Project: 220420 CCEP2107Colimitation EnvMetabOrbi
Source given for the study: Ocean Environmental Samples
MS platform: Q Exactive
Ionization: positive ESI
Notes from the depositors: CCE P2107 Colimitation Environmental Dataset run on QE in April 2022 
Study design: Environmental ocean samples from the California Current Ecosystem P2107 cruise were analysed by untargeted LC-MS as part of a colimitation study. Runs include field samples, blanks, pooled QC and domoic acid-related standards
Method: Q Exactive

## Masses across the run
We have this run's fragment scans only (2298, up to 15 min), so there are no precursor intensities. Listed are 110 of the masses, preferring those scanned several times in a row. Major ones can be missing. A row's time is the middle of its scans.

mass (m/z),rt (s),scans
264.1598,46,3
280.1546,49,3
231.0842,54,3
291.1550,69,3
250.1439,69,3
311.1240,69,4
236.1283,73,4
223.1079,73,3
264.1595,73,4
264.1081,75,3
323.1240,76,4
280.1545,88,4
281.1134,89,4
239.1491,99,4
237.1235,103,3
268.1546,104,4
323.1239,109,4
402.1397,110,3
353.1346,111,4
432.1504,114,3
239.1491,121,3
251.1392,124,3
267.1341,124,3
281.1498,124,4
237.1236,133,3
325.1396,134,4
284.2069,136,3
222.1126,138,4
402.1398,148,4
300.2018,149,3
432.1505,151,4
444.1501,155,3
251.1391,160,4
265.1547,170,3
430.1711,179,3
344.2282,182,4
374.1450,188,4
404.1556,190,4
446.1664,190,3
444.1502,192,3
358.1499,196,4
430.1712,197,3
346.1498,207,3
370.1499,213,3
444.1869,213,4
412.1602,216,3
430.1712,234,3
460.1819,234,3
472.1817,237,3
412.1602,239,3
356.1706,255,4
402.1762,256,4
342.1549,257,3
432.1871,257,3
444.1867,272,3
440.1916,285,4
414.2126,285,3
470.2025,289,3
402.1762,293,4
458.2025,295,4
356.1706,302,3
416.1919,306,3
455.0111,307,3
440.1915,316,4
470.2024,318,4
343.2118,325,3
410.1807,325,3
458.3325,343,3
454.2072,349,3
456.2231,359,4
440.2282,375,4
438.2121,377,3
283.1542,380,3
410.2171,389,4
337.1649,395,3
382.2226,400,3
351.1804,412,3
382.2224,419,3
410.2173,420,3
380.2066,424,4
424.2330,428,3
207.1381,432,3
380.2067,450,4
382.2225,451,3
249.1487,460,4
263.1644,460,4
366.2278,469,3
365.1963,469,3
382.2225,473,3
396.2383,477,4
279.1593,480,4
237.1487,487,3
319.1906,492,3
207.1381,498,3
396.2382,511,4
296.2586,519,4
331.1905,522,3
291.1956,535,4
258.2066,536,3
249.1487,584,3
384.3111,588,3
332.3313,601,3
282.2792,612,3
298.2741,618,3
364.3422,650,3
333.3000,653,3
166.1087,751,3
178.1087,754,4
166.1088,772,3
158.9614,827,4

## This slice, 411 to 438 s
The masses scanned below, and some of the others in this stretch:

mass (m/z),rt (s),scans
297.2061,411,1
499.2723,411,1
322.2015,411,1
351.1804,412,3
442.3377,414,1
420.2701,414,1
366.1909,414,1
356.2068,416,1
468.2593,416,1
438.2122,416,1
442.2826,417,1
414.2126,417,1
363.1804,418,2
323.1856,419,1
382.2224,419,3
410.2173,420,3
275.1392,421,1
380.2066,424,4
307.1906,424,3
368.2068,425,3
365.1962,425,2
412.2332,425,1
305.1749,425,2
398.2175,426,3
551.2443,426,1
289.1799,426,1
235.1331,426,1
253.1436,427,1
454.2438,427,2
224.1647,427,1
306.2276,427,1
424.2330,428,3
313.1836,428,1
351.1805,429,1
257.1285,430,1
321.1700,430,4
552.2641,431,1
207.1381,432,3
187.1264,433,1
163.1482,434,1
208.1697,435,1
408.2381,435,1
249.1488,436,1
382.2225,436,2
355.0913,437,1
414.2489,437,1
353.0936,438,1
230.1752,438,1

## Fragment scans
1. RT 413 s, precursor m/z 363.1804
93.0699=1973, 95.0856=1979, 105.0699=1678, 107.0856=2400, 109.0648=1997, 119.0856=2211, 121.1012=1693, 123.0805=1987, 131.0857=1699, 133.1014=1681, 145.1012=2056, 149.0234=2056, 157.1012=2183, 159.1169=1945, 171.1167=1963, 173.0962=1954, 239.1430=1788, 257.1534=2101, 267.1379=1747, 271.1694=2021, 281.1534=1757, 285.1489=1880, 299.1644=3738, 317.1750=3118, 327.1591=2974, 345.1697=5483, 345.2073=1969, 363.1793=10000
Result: Composition C20H27O6+; not identified further.
Peaks:
- 93.0699 = C7H9+
- 95.0856 = C7H11+
- 105.0699 = C8H9+
- 107.0856 = C8H11+
- 109.0648 = C7H9O+
- 119.0856 = C9H11+
- 123.0805 = C8H11O+
- 131.0857 = C10H11+
- 149.0234 = C8H5O3+
- 157.1012 = C12H13+
- 159.1169 = C12H15+
- 171.1167 = C13H15+ (loss of C7H12O6)
- 173.0962 = C12H13O+ (loss of C8H14O5)
- 239.1430 = C17H19O+ (loss of C3H8O5)
- 257.1534 = C17H21O2+ (loss of C3H6O4)
- 267.1379 = C18H19O2+
- 271.1694 = C18H23O2+ (loss of C2H4O4)
- 281.1534 = C19H21O2+
- 285.1489 = C18H21O3+ (loss of C2H6O3)
- 299.1644 = C19H23O3+ (loss of CH2O2 + H2O)
- 317.1750 = C19H25O4+ (loss of CH2O2)
- 327.1591 = C20H23O4+ (loss of 2 H2O)
- 345.1697 = C20H25O5+ (loss of H2O)
- 363.1793 = C20H27O6+ precursor

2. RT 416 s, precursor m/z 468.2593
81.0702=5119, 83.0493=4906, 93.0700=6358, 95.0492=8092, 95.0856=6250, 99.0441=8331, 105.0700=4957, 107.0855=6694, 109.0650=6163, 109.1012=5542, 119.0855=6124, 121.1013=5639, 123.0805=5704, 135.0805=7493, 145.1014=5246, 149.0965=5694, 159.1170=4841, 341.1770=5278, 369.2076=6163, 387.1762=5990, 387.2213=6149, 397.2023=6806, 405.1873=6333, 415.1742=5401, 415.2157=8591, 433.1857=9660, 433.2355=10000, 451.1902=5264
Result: C24H38NO8+; most likely C24H34O8 as [M+NH4]+. No structure assigned.
Peaks:
- 81.0702 = C6H9+
- 83.0493 = C5H7O+
- 93.0700 = C7H9+
- 95.0492 = C6H7O+
- 95.0856 = C7H11+
- 99.0441 = C5H7O2+
- 105.0700 = C8H9+
- 107.0855 = C8H11+
- 109.0650 = C7H9O+
- 109.1012 = C8H13+
- 119.0855 = C9H11+
- 123.0805 = C8H11O+
- 149.0965 = C10H13O+
- 159.1170 = C12H15+
- 397.2023 = C24H29O5+

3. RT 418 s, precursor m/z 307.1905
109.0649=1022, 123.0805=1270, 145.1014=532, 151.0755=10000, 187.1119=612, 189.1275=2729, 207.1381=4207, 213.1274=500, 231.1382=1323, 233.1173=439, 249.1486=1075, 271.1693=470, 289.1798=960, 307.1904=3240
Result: Composition C18H27O4+; not identified further.
Peaks:
- 109.0649 = C7H9O+ (loss of C11H18O3)
- 123.0805 = C8H11O+ (loss of C10H16O3)
- 151.0755 = C9H11O2+ (loss of C9H16O2)
- 187.1119 = C13H15O+ (loss of C5H12O3)
- 189.1275 = C13H17O+ (loss of C5H10O3)
- 207.1381 = C13H19O2+ (loss of C5H8O2)
- 213.1274 = C15H17O+
- 231.1382 = C15H19O2+ (loss of C3H8O2)
- 233.1173 = C14H17O3+ (loss of C4H10O)
- 249.1486 = C15H21O3+ (loss of C3H6O)
- 271.1693 = C18H23O2+ (loss of 2 H2O)
- 289.1798 = C18H25O3+ (loss of H2O)
- 307.1904 = C18H27O4+ precursor

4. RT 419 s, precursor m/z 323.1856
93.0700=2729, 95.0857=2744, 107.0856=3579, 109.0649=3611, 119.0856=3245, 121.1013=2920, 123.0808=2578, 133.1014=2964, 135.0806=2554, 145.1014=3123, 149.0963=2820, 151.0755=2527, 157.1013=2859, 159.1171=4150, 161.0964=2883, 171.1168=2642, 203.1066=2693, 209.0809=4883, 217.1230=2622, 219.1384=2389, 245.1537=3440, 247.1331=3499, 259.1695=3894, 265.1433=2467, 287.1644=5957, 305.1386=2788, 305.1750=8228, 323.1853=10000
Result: Composition C18H27O5+; not identified further.
Peaks:
- 93.0700 = C7H9+
- 95.0857 = C7H11+
- 107.0856 = C8H11+
- 109.0649 = C7H9O+
- 119.0856 = C9H11+
- 123.0808 = C8H11O+
- 149.0963 = C10H13O+ (loss of C8H14O4)
- 151.0755 = C9H11O2+ (loss of C9H16O3)
- 157.1013 = C12H13+ (loss of C6H14O5)
- 159.1171 = C12H15+ (loss of C6H12O5)
- 161.0964 = C11H13O+ (loss of C7H14O4)
- 171.1168 = C13H15+ (loss of C5H12O5)
- 203.1066 = C13H15O2+ (loss of C5H12O3)
- 209.0809 = C11H13O4+ (loss of C7H14O)
- 217.1230 = C14H17O2+ (loss of C4H10O3)
- 219.1384 = C14H19O2+ (loss of C4H8O3)
- 245.1537 = C16H21O2+ (loss of C2H6O3)
- 247.1331 = C15H19O3+ (loss of C3H8O2)
- 259.1695 = C17H23O2+ (loss of CH2O2 + H2O)
- 265.1433 = C15H21O4+ (loss of C3H6O)
- 287.1644 = C18H23O3+ (loss of 2 H2O)
- 305.1750 = C18H25O4+ (loss of H2O)
- 323.1853 = C18H27O5+ precursor
Ranked candidates for C18H26O5 [M+H]+:
- C=CCCC1C(=O)OC2OC3(C)CCC4C(C)CCC1C24OO3, p=0.15
- something else, p=0.85

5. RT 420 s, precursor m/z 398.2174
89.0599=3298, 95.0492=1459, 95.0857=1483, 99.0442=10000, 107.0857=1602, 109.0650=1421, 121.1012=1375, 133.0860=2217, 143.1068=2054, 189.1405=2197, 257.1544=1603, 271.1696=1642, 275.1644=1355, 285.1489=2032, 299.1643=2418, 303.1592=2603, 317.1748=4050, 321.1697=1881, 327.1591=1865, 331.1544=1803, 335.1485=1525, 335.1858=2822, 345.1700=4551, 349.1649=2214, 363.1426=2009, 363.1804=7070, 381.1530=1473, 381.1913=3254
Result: C20H32NO7+; most likely C20H28O7 as [M+NH4]+. No structure assigned.
Peaks:
- 89.0599 = C4H9O2+
- 95.0492 = C6H7O+
- 95.0857 = C7H11+
- 99.0442 = C5H7O2+
- 107.0857 = C8H11+
- 109.0650 = C7H9O+
- 143.1068 = C8H15O2+
- 257.1544 = C17H21O2+
- 271.1696 = C18H23O2+
- 275.1644 = C17H23O3+ (loss of C3H9NO4)
- 285.1489 = C18H21O3+
- 299.1643 = C19H23O3+
- 303.1592 = C18H23O4+
- 317.1748 = C19H25O4+
- 321.1697 = C18H25O5+ (loss of C2H7NO2)
- 327.1591 = C20H23O4+
- 331.1544 = C19H23O5+
- 335.1485 = C18H23O6+
- 335.1858 = C19H27O5+ (loss of CH5NO2)
- 345.1700 = C20H25O5+ (loss of 2 H2O + NH3)
- 349.1649 = C19H25O6+
- 363.1804 = C20H27O6+ (loss of H2O + NH3)
- 381.1913 = C20H29O7+ (loss of NH3)

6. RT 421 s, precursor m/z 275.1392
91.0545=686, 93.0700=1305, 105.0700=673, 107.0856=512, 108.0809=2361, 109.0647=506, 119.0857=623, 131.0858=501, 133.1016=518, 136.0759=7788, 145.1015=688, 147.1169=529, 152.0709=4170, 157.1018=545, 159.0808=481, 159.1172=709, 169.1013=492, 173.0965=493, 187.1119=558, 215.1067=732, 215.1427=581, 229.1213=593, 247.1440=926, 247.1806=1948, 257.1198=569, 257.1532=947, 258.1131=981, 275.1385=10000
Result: C15H19N2O3+; most likely C15H18N2O3 as [M+H]+. No structure assigned.
Peaks:
- 91.0545 = C7H7+ (loss of C8H12N2O3)
- 93.0700 = C7H9+ (loss of C8H10N2O3)
- 105.0700 = C8H9+ (loss of C7H10N2O3)
- 107.0856 = C8H11+ (loss of C7H8N2O3)
- 108.0809 = C7H10N+ (loss of C8H9NO3)
- 109.0647 = C7H9O+ (loss of C8H10N2O2)
- 119.0857 = C9H11+ (loss of C6H8N2O3)
- 131.0858 = C10H11+ (loss of C5H8N2O3)
- 136.0759 = C8H10NO+ (loss of C7H9NO2)
- 147.1169 = C11H15+ (loss of C4H4N2O3)
- 152.0709 = C8H10NO2+ (loss of C7H9NO)
- 157.1018 = C12H13+ (loss of C3H6N2O3)
- 159.0808 = C11H11O+ (loss of C4H8N2O2)
- 159.1172 = C12H15+ (loss of C3H4N2O3)
- 169.1013 = C13H13+ (loss of C2H6N2O3)
- 173.0965 = C12H13O+ (loss of C3H6N2O2)
- 187.1119 = C13H15O+ (loss of C2H4N2O2)
- 215.1067 = C14H15O2+ (loss of CH4N2O)
- 247.1440 = C14H19N2O2+ (loss of CO)
- 258.1131 = C15H16NO3+ (loss of NH3)
- 275.1385 = C15H19N2O3+ precursor

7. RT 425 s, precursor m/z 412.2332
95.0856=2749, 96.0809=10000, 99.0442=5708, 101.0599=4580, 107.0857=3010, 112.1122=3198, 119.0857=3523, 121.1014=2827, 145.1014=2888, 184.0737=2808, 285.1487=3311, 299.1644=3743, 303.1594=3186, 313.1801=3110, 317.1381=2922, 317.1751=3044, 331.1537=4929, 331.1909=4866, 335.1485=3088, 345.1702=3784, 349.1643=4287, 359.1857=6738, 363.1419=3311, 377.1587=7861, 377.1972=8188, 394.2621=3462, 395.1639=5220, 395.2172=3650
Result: Composition C21H34NO7+; not identified further.
Peaks:
- 95.0856 = C7H11+
- 99.0442 = C5H7O2+
- 101.0599 = C5H9O2+
- 107.0857 = C8H11+
- 119.0857 = C9H11+
- 285.1487 = C18H21O3+
- 299.1644 = C19H23O3+
- 303.1594 = C18H23O4+
- 313.1801 = C20H25O3+
- 317.1381 = C18H21O5+
- 317.1751 = C19H25O4+
- 331.1537 = C19H23O5+
- 331.1909 = C20H27O4+
- 335.1485 = C18H23O6+
- 345.1702 = C20H25O5+
- 349.1643 = C19H25O6+
- 359.1857 = C21H27O5+ (loss of 2 H2O + NH3)
- 377.1972 = C21H29O6+ (loss of H2O + NH3)

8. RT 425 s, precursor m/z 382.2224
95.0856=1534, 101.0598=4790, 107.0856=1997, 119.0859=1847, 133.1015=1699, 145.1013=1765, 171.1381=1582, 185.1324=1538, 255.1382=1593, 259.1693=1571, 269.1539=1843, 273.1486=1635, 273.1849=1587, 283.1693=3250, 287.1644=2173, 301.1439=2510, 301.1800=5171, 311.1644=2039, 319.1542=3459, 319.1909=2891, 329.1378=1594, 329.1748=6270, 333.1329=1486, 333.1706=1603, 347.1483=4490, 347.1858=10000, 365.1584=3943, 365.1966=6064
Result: C20H32NO6+; most likely C20H28O6 as [M+NH4]+. No structure assigned.
Peaks:
- 95.0856 = C7H11+
- 101.0598 = C5H9O2+
- 107.0856 = C8H11+
- 119.0859 = C9H11+
- 171.1381 = C10H19O2+
- 185.1324 = C14H17+ (loss of C6H15NO6)
- 255.1382 = C17H19O2+
- 259.1693 = C17H23O2+ (loss of C3H9NO4)
- 269.1539 = C18H21O2+
- 273.1486 = C17H21O3+
- 273.1849 = C18H25O2+ (loss of C2H7NO4)
- 283.1693 = C19H23O2+
- 287.1644 = C18H23O3+
- 301.1439 = C18H21O4+
- 301.1800 = C19H25O3+
- 311.1644 = C20H23O3+
- 319.1542 = C18H23O5+
- 319.1909 = C19H27O4+ (loss of CH5NO2)
- 329.1748 = C20H25O4+ (loss of 2 H2O + NH3)
- 333.1706 = C19H25O5+
- 347.1858 = C20H27O5+ (loss of H2O + NH3)
- 365.1966 = C20H29O6+ (loss of NH3)

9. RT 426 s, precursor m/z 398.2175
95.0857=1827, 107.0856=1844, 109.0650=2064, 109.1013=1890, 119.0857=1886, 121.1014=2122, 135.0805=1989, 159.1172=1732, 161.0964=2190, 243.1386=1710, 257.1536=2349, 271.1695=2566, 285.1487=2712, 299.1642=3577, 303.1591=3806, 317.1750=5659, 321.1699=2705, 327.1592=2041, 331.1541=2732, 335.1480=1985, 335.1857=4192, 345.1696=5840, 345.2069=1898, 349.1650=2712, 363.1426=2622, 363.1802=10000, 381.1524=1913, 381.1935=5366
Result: C20H32NO7+; most likely C20H28O7 as [M+NH4]+. No structure assigned.
Peaks:
- 95.0857 = C7H11+
- 107.0856 = C8H11+
- 109.0650 = C7H9O+
- 109.1013 = C8H13+
- 119.0857 = C9H11+
- 159.1172 = C12H15+
- 161.0964 = C11H13O+
- 257.1536 = C17H21O2+
- 271.1695 = C18H23O2+
- 285.1487 = C18H21O3+
- 299.1642 = C19H23O3+
- 303.1591 = C18H23O4+
- 317.1750 = C19H25O4+
- 321.1699 = C18H25O5+ (loss of C2H7NO2)
- 327.1592 = C20H23O4+
- 331.1541 = C19H23O5+
- 335.1857 = C19H27O5+ (loss of CH5NO2)
- 345.1696 = C20H25O5+ (loss of 2 H2O + NH3)
- 349.1650 = C19H25O6+
- 363.1802 = C20H27O6+ (loss of H2O + NH3)

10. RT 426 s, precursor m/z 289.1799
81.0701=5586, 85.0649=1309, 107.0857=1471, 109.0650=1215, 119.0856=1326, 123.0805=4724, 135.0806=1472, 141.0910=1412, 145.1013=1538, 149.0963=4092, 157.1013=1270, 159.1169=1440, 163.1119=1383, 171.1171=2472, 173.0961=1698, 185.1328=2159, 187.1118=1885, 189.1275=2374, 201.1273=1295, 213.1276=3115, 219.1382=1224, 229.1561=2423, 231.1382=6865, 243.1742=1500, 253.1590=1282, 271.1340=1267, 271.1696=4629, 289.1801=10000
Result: Composition C18H25O3+; not identified further.
Peaks:
- 81.0701 = C6H9+
- 85.0649 = C5H9O+
- 107.0857 = C8H11+ (loss of C10H14O3)
- 109.0650 = C7H9O+ (loss of C11H16O2)
- 119.0856 = C9H11+ (loss of C9H14O3)
- 123.0805 = C8H11O+ (loss of C10H14O2)
- 141.0910 = C8H13O2+ (loss of C10H12O)
- 149.0963 = C10H13O+ (loss of C8H12O2)
- 157.1013 = C12H13+ (loss of C6H12O3)
- 159.1169 = C12H15+ (loss of C6H10O3)
- 163.1119 = C11H15O+ (loss of C7H10O2)
- 171.1171 = C13H15+ (loss of C5H10O3)
- 173.0961 = C12H13O+ (loss of C6H12O2)
- 185.1328 = C14H17+ (loss of C4H8O3)
- 187.1118 = C13H15O+ (loss of C5H10O2)
- 189.1275 = C13H17O+ (loss of C5H8O2)
- 201.1273 = C14H17O+ (loss of C4H8O2)
- 213.1276 = C15H17O+ (loss of C3H8O2)
- 219.1382 = C14H19O2+ (loss of C4H6O)
- 231.1382 = C15H19O2+ (loss of C3H6O)
- 243.1742 = C17H23O+ (loss of CH2O2)
- 253.1590 = C18H21O+ (loss of 2 H2O)
- 271.1696 = C18H23O2+ (loss of H2O)
- 289.1801 = C18H25O3+ precursor

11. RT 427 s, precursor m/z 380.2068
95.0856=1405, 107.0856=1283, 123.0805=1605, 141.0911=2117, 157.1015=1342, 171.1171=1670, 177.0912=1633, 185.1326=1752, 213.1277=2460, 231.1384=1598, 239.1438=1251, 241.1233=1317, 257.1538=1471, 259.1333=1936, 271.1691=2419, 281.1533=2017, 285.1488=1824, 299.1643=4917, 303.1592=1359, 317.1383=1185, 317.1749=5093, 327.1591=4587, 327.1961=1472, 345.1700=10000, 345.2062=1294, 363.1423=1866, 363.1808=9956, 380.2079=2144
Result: C20H30NO6+; most likely C20H26O6 as [M+NH4]+. No structure assigned.
Peaks:
- 95.0856 = C7H11+
- 107.0856 = C8H11+
- 123.0805 = C8H11O+
- 141.0911 = C8H13O2+
- 157.1015 = C12H13+
- 171.1171 = C13H15+
- 177.0912 = C11H13O2+
- 185.1326 = C14H17+ (loss of C6H13NO6)
- 213.1277 = C15H17O+ (loss of C5H13NO5)
- 231.1384 = C15H19O2+ (loss of C5H11NO4)
- 239.1438 = C17H19O+
- 257.1538 = C17H21O2+ (loss of C3H9NO4)
- 259.1333 = C16H19O3+ (loss of C4H11NO3)
- 271.1691 = C18H23O2+ (loss of C2H7NO4)
- 281.1533 = C19H21O2+
- 285.1488 = C18H21O3+
- 299.1643 = C19H23O3+
- 303.1592 = C18H23O4+ (loss of C2H7NO2)
- 317.1383 = C18H21O5+
- 317.1749 = C19H25O4+ (loss of CH5NO2)
- 327.1591 = C20H23O4+ (loss of 2 H2O + NH3)
- 345.1700 = C20H25O5+ (loss of H2O + NH3)
- 363.1808 = C20H27O6+ (loss of NH3)
- 380.2079 = C20H30NO6+ precursor

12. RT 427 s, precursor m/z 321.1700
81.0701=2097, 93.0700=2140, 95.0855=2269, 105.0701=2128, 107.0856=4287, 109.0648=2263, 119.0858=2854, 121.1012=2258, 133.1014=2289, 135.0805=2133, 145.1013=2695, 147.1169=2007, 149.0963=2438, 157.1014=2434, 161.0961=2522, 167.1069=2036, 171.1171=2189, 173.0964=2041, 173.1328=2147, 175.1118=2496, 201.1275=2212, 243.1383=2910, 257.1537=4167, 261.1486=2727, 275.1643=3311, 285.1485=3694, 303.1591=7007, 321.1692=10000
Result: Composition C18H25O5+; not identified further.
Peaks:
- 81.0701 = C6H9+
- 93.0700 = C7H9+
- 95.0855 = C7H11+
- 105.0701 = C8H9+
- 107.0856 = C8H11+
- 109.0648 = C7H9O+
- 119.0858 = C9H11+
- 147.1169 = C11H15+ (loss of C7H10O5)
- 149.0963 = C10H13O+ (loss of C8H12O4)
- 157.1014 = C12H13+ (loss of C6H12O5)
- 161.0961 = C11H13O+ (loss of C7H12O4)
- 167.1069 = C10H15O2+ (loss of C8H10O3)
- 171.1171 = C13H15+ (loss of C5H10O5)
- 173.0964 = C12H13O+ (loss of C6H12O4)
- 173.1328 = C13H17+ (loss of C5H8O5)
- 175.1118 = C12H15O+ (loss of C6H10O4)
- 201.1275 = C14H17O+ (loss of C4H8O4)
- 243.1383 = C16H19O2+ (loss of C2H6O3)
- 257.1537 = C17H21O2+ (loss of CH2O2 + H2O)
- 261.1486 = C16H21O3+ (loss of C2H4O2)
- 275.1643 = C17H23O3+ (loss of CH2O2)
- 285.1485 = C18H21O3+ (loss of 2 H2O)
- 303.1591 = C18H23O4+ (loss of H2O)
- 321.1692 = C18H25O5+ precursor

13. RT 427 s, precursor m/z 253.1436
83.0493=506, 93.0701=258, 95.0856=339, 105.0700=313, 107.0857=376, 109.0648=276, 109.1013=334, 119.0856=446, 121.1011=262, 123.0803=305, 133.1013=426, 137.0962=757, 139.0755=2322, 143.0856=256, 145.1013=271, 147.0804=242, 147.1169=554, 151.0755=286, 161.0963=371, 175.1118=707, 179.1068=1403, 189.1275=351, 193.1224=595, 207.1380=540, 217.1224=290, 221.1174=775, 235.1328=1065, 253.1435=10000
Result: C14H21O4+; most likely C14H20O4 as [M+H]+. No structure assigned.
Peaks:
- 83.0493 = C5H7O+ (loss of C9H14O3)
- 93.0701 = C7H9+ (loss of C7H12O4)
- 95.0856 = C7H11+ (loss of C7H10O4)
- 105.0700 = C8H9+ (loss of C6H12O4)
- 107.0857 = C8H11+ (loss of C6H10O4)
- 109.0648 = C7H9O+ (loss of C7H12O3)
- 109.1013 = C8H13+ (loss of C6H8O4)
- 119.0856 = C9H11+ (loss of C5H10O4)
- 123.0803 = C8H11O+ (loss of C6H10O3)
- 137.0962 = C9H13O+ (loss of C5H8O3)
- 139.0755 = C8H11O2+ (loss of C6H10O2)
- 143.0856 = C11H11+
- 147.0804 = C10H11O+ (loss of C4H10O3)
- 147.1169 = C11H15+ (loss of C3H6O4)
- 151.0755 = C9H11O2+ (loss of C5H10O2)
- 161.0963 = C11H13O+ (loss of C3H8O3)
- 175.1118 = C12H15O+ (loss of C2H6O3)
- 179.1068 = C11H15O2+ (loss of C3H6O2)
- 189.1275 = C13H17O+ (loss of CH2O2 + H2O)
- 193.1224 = C12H17O2+ (loss of C2H4O2)
- 207.1380 = C13H19O2+ (loss of CH2O2)
- 217.1224 = C14H17O2+ (loss of 2 H2O)
- 221.1174 = C13H17O3+ (loss of CH4O)
- 235.1328 = C14H19O3+ (loss of H2O)
- 253.1435 = C14H21O4+ precursor

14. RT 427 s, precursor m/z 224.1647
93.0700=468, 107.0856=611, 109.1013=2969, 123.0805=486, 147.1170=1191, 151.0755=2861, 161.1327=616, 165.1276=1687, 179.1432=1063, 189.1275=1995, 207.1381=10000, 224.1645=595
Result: Composition C13H22NO2+; not identified further.
Peaks:
- 93.0700 = C7H9+ (loss of C6H13NO2)
- 107.0856 = C8H11+ (loss of C5H11NO2)
- 109.1013 = C8H13+ (loss of C5H9NO2)
- 123.0805 = C8H11O+ (loss of C5H11NO)
- 147.1170 = C11H15+ (loss of C2H7NO2)
- 151.0755 = C9H11O2+ (loss of C4H11N)
- 161.1327 = C12H17+ (loss of CH5NO2)
- 165.1276 = C11H17O+ (loss of C2H5NO)
- 179.1432 = C12H19O+ (loss of CH3NO)
- 189.1275 = C13H17O+ (loss of H2O + NH3)
- 207.1381 = C13H19O2+ (loss of NH3)
- 224.1645 = C13H22NO2+ precursor

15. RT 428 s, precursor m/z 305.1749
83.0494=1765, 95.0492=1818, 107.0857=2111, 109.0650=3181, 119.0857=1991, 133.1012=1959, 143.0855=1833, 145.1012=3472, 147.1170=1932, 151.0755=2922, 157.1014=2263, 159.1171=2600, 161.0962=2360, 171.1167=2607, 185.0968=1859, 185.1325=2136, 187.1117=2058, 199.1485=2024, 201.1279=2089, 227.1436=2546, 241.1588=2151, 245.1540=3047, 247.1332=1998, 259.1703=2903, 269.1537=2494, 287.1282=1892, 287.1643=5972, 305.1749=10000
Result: Composition C18H25O4+; not identified further.
Peaks:
- 83.0494 = C5H7O+
- 95.0492 = C6H7O+
- 107.0857 = C8H11+ (loss of C10H14O4)
- 109.0650 = C7H9O+ (loss of C11H16O3)
- 119.0857 = C9H11+ (loss of C9H14O4)
- 143.0855 = C11H11+ (loss of C7H14O4)
- 147.1170 = C11H15+ (loss of C7H10O4)
- 151.0755 = C9H11O2+ (loss of C9H14O2)
- 157.1014 = C12H13+ (loss of C6H12O4)
- 159.1171 = C12H15+ (loss of C6H10O4)
- 161.0962 = C11H13O+ (loss of C7H12O3)
- 171.1167 = C13H15+ (loss of C5H10O4)
- 185.0968 = C13H13O+ (loss of C5H12O3)
- 185.1325 = C14H17+ (loss of C4H8O4)
- 187.1117 = C13H15O+ (loss of C5H10O3)
- 199.1485 = C15H19+ (loss of C3H6O4)
- 201.1279 = C14H17O+ (loss of C4H8O3)
- 227.1436 = C16H19O+ (loss of C2H6O3)
- 241.1588 = C17H21O+ (loss of CH2O2 + H2O)
- 245.1540 = C16H21O2+ (loss of C2H4O2)
- 247.1332 = C15H19O3+ (loss of C3H6O)
- 259.1703 = C17H23O2+ (loss of CH2O2)
- 269.1537 = C18H21O2+ (loss of 2 H2O)
- 287.1643 = C18H23O3+ (loss of H2O)
- 305.1749 = C18H25O4+ precursor

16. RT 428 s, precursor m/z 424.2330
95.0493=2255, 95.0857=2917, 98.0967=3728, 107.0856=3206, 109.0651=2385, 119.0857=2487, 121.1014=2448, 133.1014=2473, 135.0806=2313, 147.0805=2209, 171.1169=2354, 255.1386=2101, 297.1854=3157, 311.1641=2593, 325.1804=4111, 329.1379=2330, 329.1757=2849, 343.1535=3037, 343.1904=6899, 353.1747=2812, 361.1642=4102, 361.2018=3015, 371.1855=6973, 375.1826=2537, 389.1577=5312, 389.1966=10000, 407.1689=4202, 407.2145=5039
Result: Composition C22H34NO7+; not identified further.
Peaks:
- 95.0493 = C6H7O+
- 95.0857 = C7H11+
- 107.0856 = C8H11+
- 109.0651 = C7H9O+
- 119.0857 = C9H11+
- 147.0805 = C10H11O+
- 171.1169 = C13H15+
- 297.1854 = C20H25O2+
- 311.1641 = C20H23O3+
- 325.1804 = C21H25O3+
- 329.1379 = C19H21O5+
- 329.1757 = C20H25O4+
- 343.1535 = C20H23O5+
- 343.1904 = C21H27O4+
- 353.1747 = C22H25O4+
- 361.1642 = C20H25O6+
- 361.2018 = C21H29O5+ (loss of CH5NO2)
- 371.1855 = C22H27O5+ (loss of 2 H2O + NH3)
- 389.1966 = C22H29O6+ (loss of H2O + NH3)

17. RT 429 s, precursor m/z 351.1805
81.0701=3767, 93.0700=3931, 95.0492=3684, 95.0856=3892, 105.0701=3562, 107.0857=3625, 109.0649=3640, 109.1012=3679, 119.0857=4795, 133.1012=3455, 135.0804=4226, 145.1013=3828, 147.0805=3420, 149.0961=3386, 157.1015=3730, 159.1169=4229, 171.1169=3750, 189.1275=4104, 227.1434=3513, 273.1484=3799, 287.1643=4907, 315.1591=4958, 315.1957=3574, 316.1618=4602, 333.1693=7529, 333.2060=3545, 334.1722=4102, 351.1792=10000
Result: Composition C19H27O6+; not identified further.
Peaks:
- 81.0701 = C6H9+
- 93.0700 = C7H9+
- 95.0492 = C6H7O+
- 95.0856 = C7H11+
- 105.0701 = C8H9+
- 107.0857 = C8H11+
- 109.0649 = C7H9O+
- 109.1012 = C8H13+
- 119.0857 = C9H11+
- 147.0805 = C10H11O+
- 149.0961 = C10H13O+
- 157.1015 = C12H13+ (loss of C7H14O6)
- 159.1169 = C12H15+ (loss of C7H12O6)
- 171.1169 = C13H15+ (loss of C6H12O6)
- 189.1275 = C13H17O+ (loss of C6H10O5)
- 227.1434 = C16H19O+ (loss of C3H8O5)
- 273.1484 = C17H21O3+ (loss of C2H6O3)
- 287.1643 = C18H23O3+ (loss of CH2O2 + H2O)
- 315.1591 = C19H23O4+ (loss of 2 H2O)
- 333.1693 = C19H25O5+ (loss of H2O)
- 351.1792 = C19H27O6+ precursor

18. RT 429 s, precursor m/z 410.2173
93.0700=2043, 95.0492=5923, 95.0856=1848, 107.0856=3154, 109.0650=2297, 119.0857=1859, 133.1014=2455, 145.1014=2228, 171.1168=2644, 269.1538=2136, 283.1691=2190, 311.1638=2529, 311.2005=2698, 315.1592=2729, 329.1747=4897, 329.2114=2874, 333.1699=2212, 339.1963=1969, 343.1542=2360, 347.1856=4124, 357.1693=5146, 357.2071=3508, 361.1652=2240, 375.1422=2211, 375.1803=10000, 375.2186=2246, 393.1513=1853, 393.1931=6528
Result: C21H32NO7+; most likely C21H28O7 as [M+NH4]+. No structure assigned.
Peaks:
- 93.0700 = C7H9+
- 95.0492 = C6H7O+
- 95.0856 = C7H11+
- 107.0856 = C8H11+
- 109.0650 = C7H9O+
- 119.0857 = C9H11+
- 171.1168 = C13H15+
- 269.1538 = C18H21O2+
- 283.1691 = C19H23O2+
- 311.1638 = C20H23O3+
- 315.1592 = C19H23O4+
- 329.1747 = C20H25O4+
- 333.1699 = C19H25O5+ (loss of C2H7NO2)
- 343.1542 = C20H23O5+
- 347.1856 = C20H27O5+ (loss of CH5NO2)
- 357.1693 = C21H25O5+ (loss of 2 H2O + NH3)
- 361.1652 = C20H25O6+
- 375.1803 = C21H27O6+ (loss of H2O + NH3)

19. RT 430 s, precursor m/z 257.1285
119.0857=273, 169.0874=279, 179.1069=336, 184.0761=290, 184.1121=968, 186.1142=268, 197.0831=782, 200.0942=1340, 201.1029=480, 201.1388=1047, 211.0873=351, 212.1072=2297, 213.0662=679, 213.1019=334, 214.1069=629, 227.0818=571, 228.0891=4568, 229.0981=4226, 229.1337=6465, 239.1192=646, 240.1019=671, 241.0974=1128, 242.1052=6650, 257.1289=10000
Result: Composition C15H17N2O2+; not identified further.
Peaks:
- 119.0857 = C9H11+ (loss of C6H6N2O2)
- 179.1069 = C11H15O2+ (loss of C4H2N2)
- 184.0761 = C12H10NO+ (loss of C3H7NO)
- 184.1121 = C13H14N+ (loss of C2H3NO2)
- 197.0831 = C13H11NO+•
- 200.0942 = C12H12N2O+•
- 201.1029 = C12H13N2O+ (loss of C3H4O)
- 201.1388 = C13H17N2+ (loss of C2O2)
- 211.0873 = C13H11N2O+ (loss of C2H6O)
- 212.1072 = C14H14NO+ (loss of CH3NO)
- 213.0662 = C12H9N2O2+ (loss of C3H8)
- 213.1019 = C13H13N2O+ (loss of C2H4O)
- 227.0818 = C13H11N2O2+ (loss of C2H6)
- 228.0891 = C13H12N2O2+•
- 229.0981 = C13H13N2O2+ (loss of C2H4)
- 229.1337 = C14H17N2O+ (loss of CO)
- 240.1019 = C15H14NO2+ (loss of NH3)
- 241.0974 = C14H13N2O2+ (loss of CH4)
- 242.1052 = C14H14N2O2+•
- 257.1289 = C15H17N2O2+ precursor

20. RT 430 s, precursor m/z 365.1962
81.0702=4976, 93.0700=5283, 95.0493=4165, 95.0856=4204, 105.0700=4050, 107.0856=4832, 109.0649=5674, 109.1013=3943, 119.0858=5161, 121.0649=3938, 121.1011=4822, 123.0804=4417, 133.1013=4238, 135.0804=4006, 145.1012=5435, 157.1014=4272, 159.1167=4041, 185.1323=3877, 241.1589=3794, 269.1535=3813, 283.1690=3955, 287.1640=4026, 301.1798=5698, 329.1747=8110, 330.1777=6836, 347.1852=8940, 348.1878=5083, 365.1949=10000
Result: Composition C20H29O6+; not identified further.
Peaks:
- 81.0702 = C6H9+
- 93.0700 = C7H9+
- 95.0493 = C6H7O+
- 95.0856 = C7H11+
- 105.0700 = C8H9+
- 107.0856 = C8H11+
- 109.0649 = C7H9O+
- 109.1013 = C8H13+
- 119.0858 = C9H11+
- 121.0649 = C8H9O+
- 123.0804 = C8H11O+
- 157.1014 = C12H13+
- 159.1167 = C12H15+
- 185.1323 = C14H17+ (loss of C6H12O6)
- 241.1589 = C17H21O+ (loss of C3H8O5)
- 269.1535 = C18H21O2+
- 283.1690 = C19H23O2+
- 287.1640 = C18H23O3+ (loss of C2H6O3)
- 301.1798 = C19H25O3+ (loss of CH2O2 + H2O)
- 329.1747 = C20H25O4+ (loss of 2 H2O)
- 347.1852 = C20H27O5+ (loss of H2O)
- 365.1949 = C20H29O6+ precursor

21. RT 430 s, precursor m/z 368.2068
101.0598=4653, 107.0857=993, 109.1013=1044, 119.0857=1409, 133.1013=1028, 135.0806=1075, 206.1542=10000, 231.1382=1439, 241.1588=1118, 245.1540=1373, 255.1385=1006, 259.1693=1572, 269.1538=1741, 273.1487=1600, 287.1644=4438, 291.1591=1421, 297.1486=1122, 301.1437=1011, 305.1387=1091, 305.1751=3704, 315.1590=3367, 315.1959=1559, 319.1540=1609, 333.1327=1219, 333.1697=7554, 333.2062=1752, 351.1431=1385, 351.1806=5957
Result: Composition C19H30NO6+; not identified further.
Peaks:
- 101.0598 = C5H9O2+
- 107.0857 = C8H11+
- 109.1013 = C8H13+
- 119.0857 = C9H11+
- 206.1542 = C13H20NO+ (loss of C6H10O5)
- 231.1382 = C15H19O2+ (loss of C4H11NO4)
- 241.1588 = C17H21O+
- 245.1540 = C16H21O2+ (loss of C3H9NO4)
- 255.1385 = C17H19O2+
- 259.1693 = C17H23O2+ (loss of C2H7NO4)
- 269.1538 = C18H21O2+
- 273.1487 = C17H21O3+
- 287.1644 = C18H23O3+
- 291.1591 = C17H23O4+ (loss of C2H7NO2)
- 297.1486 = C19H21O3+
- 301.1437 = C18H21O4+
- 305.1387 = C17H21O5+
- 305.1751 = C18H25O4+ (loss of CH5NO2)
- 315.1590 = C19H23O4+ (loss of 2 H2O + NH3)
- 319.1540 = C18H23O5+
- 333.1697 = C19H25O5+ (loss of H2O + NH3)
- 351.1806 = C19H27O6+ (loss of NH3)

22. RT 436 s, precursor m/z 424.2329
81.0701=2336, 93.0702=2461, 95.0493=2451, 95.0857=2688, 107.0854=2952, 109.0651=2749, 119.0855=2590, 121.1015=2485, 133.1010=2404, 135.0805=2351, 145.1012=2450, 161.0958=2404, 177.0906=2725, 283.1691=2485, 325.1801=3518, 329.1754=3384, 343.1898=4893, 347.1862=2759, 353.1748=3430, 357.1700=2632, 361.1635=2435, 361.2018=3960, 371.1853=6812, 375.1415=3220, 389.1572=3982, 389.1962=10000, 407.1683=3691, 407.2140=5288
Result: C22H34NO7+; most likely C22H30O7 as [M+NH4]+. No structure assigned.
Peaks:
- 81.0701 = C6H9+
- 93.0702 = C7H9+
- 95.0493 = C6H7O+
- 95.0857 = C7H11+
- 107.0854 = C8H11+
- 109.0651 = C7H9O+
- 119.0855 = C9H11+
- 161.0958 = C11H13O+
- 177.0906 = C11H13O2+
- 283.1691 = C19H23O2+
- 325.1801 = C21H25O3+
- 329.1754 = C20H25O4+
- 343.1898 = C21H27O4+
- 347.1862 = C20H27O5+ (loss of C2H7NO2)
- 353.1748 = C22H25O4+
- 357.1700 = C21H25O5+
- 361.2018 = C21H29O5+ (loss of CH5NO2)
- 371.1853 = C22H27O5+ (loss of 2 H2O + NH3)
- 389.1962 = C22H29O6+ (loss of H2O + NH3)

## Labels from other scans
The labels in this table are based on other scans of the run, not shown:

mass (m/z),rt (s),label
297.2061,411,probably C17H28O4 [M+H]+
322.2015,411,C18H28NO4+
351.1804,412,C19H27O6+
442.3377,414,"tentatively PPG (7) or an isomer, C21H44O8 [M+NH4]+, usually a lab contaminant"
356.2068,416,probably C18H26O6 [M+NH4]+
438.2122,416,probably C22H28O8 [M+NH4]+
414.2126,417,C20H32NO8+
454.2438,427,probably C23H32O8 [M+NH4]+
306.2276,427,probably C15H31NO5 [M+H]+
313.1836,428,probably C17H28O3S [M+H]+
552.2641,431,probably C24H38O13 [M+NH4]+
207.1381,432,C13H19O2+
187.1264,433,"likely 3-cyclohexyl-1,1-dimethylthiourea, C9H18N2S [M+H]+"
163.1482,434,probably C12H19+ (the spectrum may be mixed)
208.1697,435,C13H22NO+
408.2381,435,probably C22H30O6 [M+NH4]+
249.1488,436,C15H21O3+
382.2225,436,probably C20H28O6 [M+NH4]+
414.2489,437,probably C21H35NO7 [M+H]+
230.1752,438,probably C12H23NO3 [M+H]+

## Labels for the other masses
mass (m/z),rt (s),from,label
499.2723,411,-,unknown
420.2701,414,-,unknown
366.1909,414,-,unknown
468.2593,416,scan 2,probably C24H34O8 [M+NH4]+
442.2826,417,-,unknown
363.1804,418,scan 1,C20H27O6+
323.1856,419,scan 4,C18H27O5+
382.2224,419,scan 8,probably C20H28O6 [M+NH4]+
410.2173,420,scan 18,probably C21H28O7 [M+NH4]+
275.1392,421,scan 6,probably C15H18N2O3 [M+H]+
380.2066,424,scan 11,probably C20H26O6 [M+NH4]+
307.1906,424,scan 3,C18H27O4+
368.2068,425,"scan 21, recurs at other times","C19H30NO6+ (perhaps background, or a peak's tail)"
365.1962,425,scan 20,C20H29O6+
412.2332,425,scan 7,C21H34NO7+
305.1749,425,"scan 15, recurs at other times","C18H25O4+ (perhaps background, or a peak's tail)"
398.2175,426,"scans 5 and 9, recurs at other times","probably C20H28O7 [M+NH4]+ (perhaps background, or a peak's tail)"
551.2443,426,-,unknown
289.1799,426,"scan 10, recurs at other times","C18H25O3+ (perhaps background, or a peak's tail)"
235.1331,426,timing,probably [M+H-H2O]+ of the molecule that gives 253.1436 (C14H20O4)
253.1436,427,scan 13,probably C14H20O4 [M+H]+
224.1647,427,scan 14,C13H22NO2+
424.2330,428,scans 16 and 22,probably C22H30O7 [M+NH4]+
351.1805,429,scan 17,C19H27O6+
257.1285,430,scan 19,C15H17N2O2+
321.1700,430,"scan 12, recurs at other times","C18H25O5+ (perhaps background, or a peak's tail)"
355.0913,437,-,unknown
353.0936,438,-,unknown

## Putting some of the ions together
- At 427 s, 2 masses probably come from one molecule, C14H20O4: 253.1436 [M+H]+ and 235.1331 [M+H-H2O]+.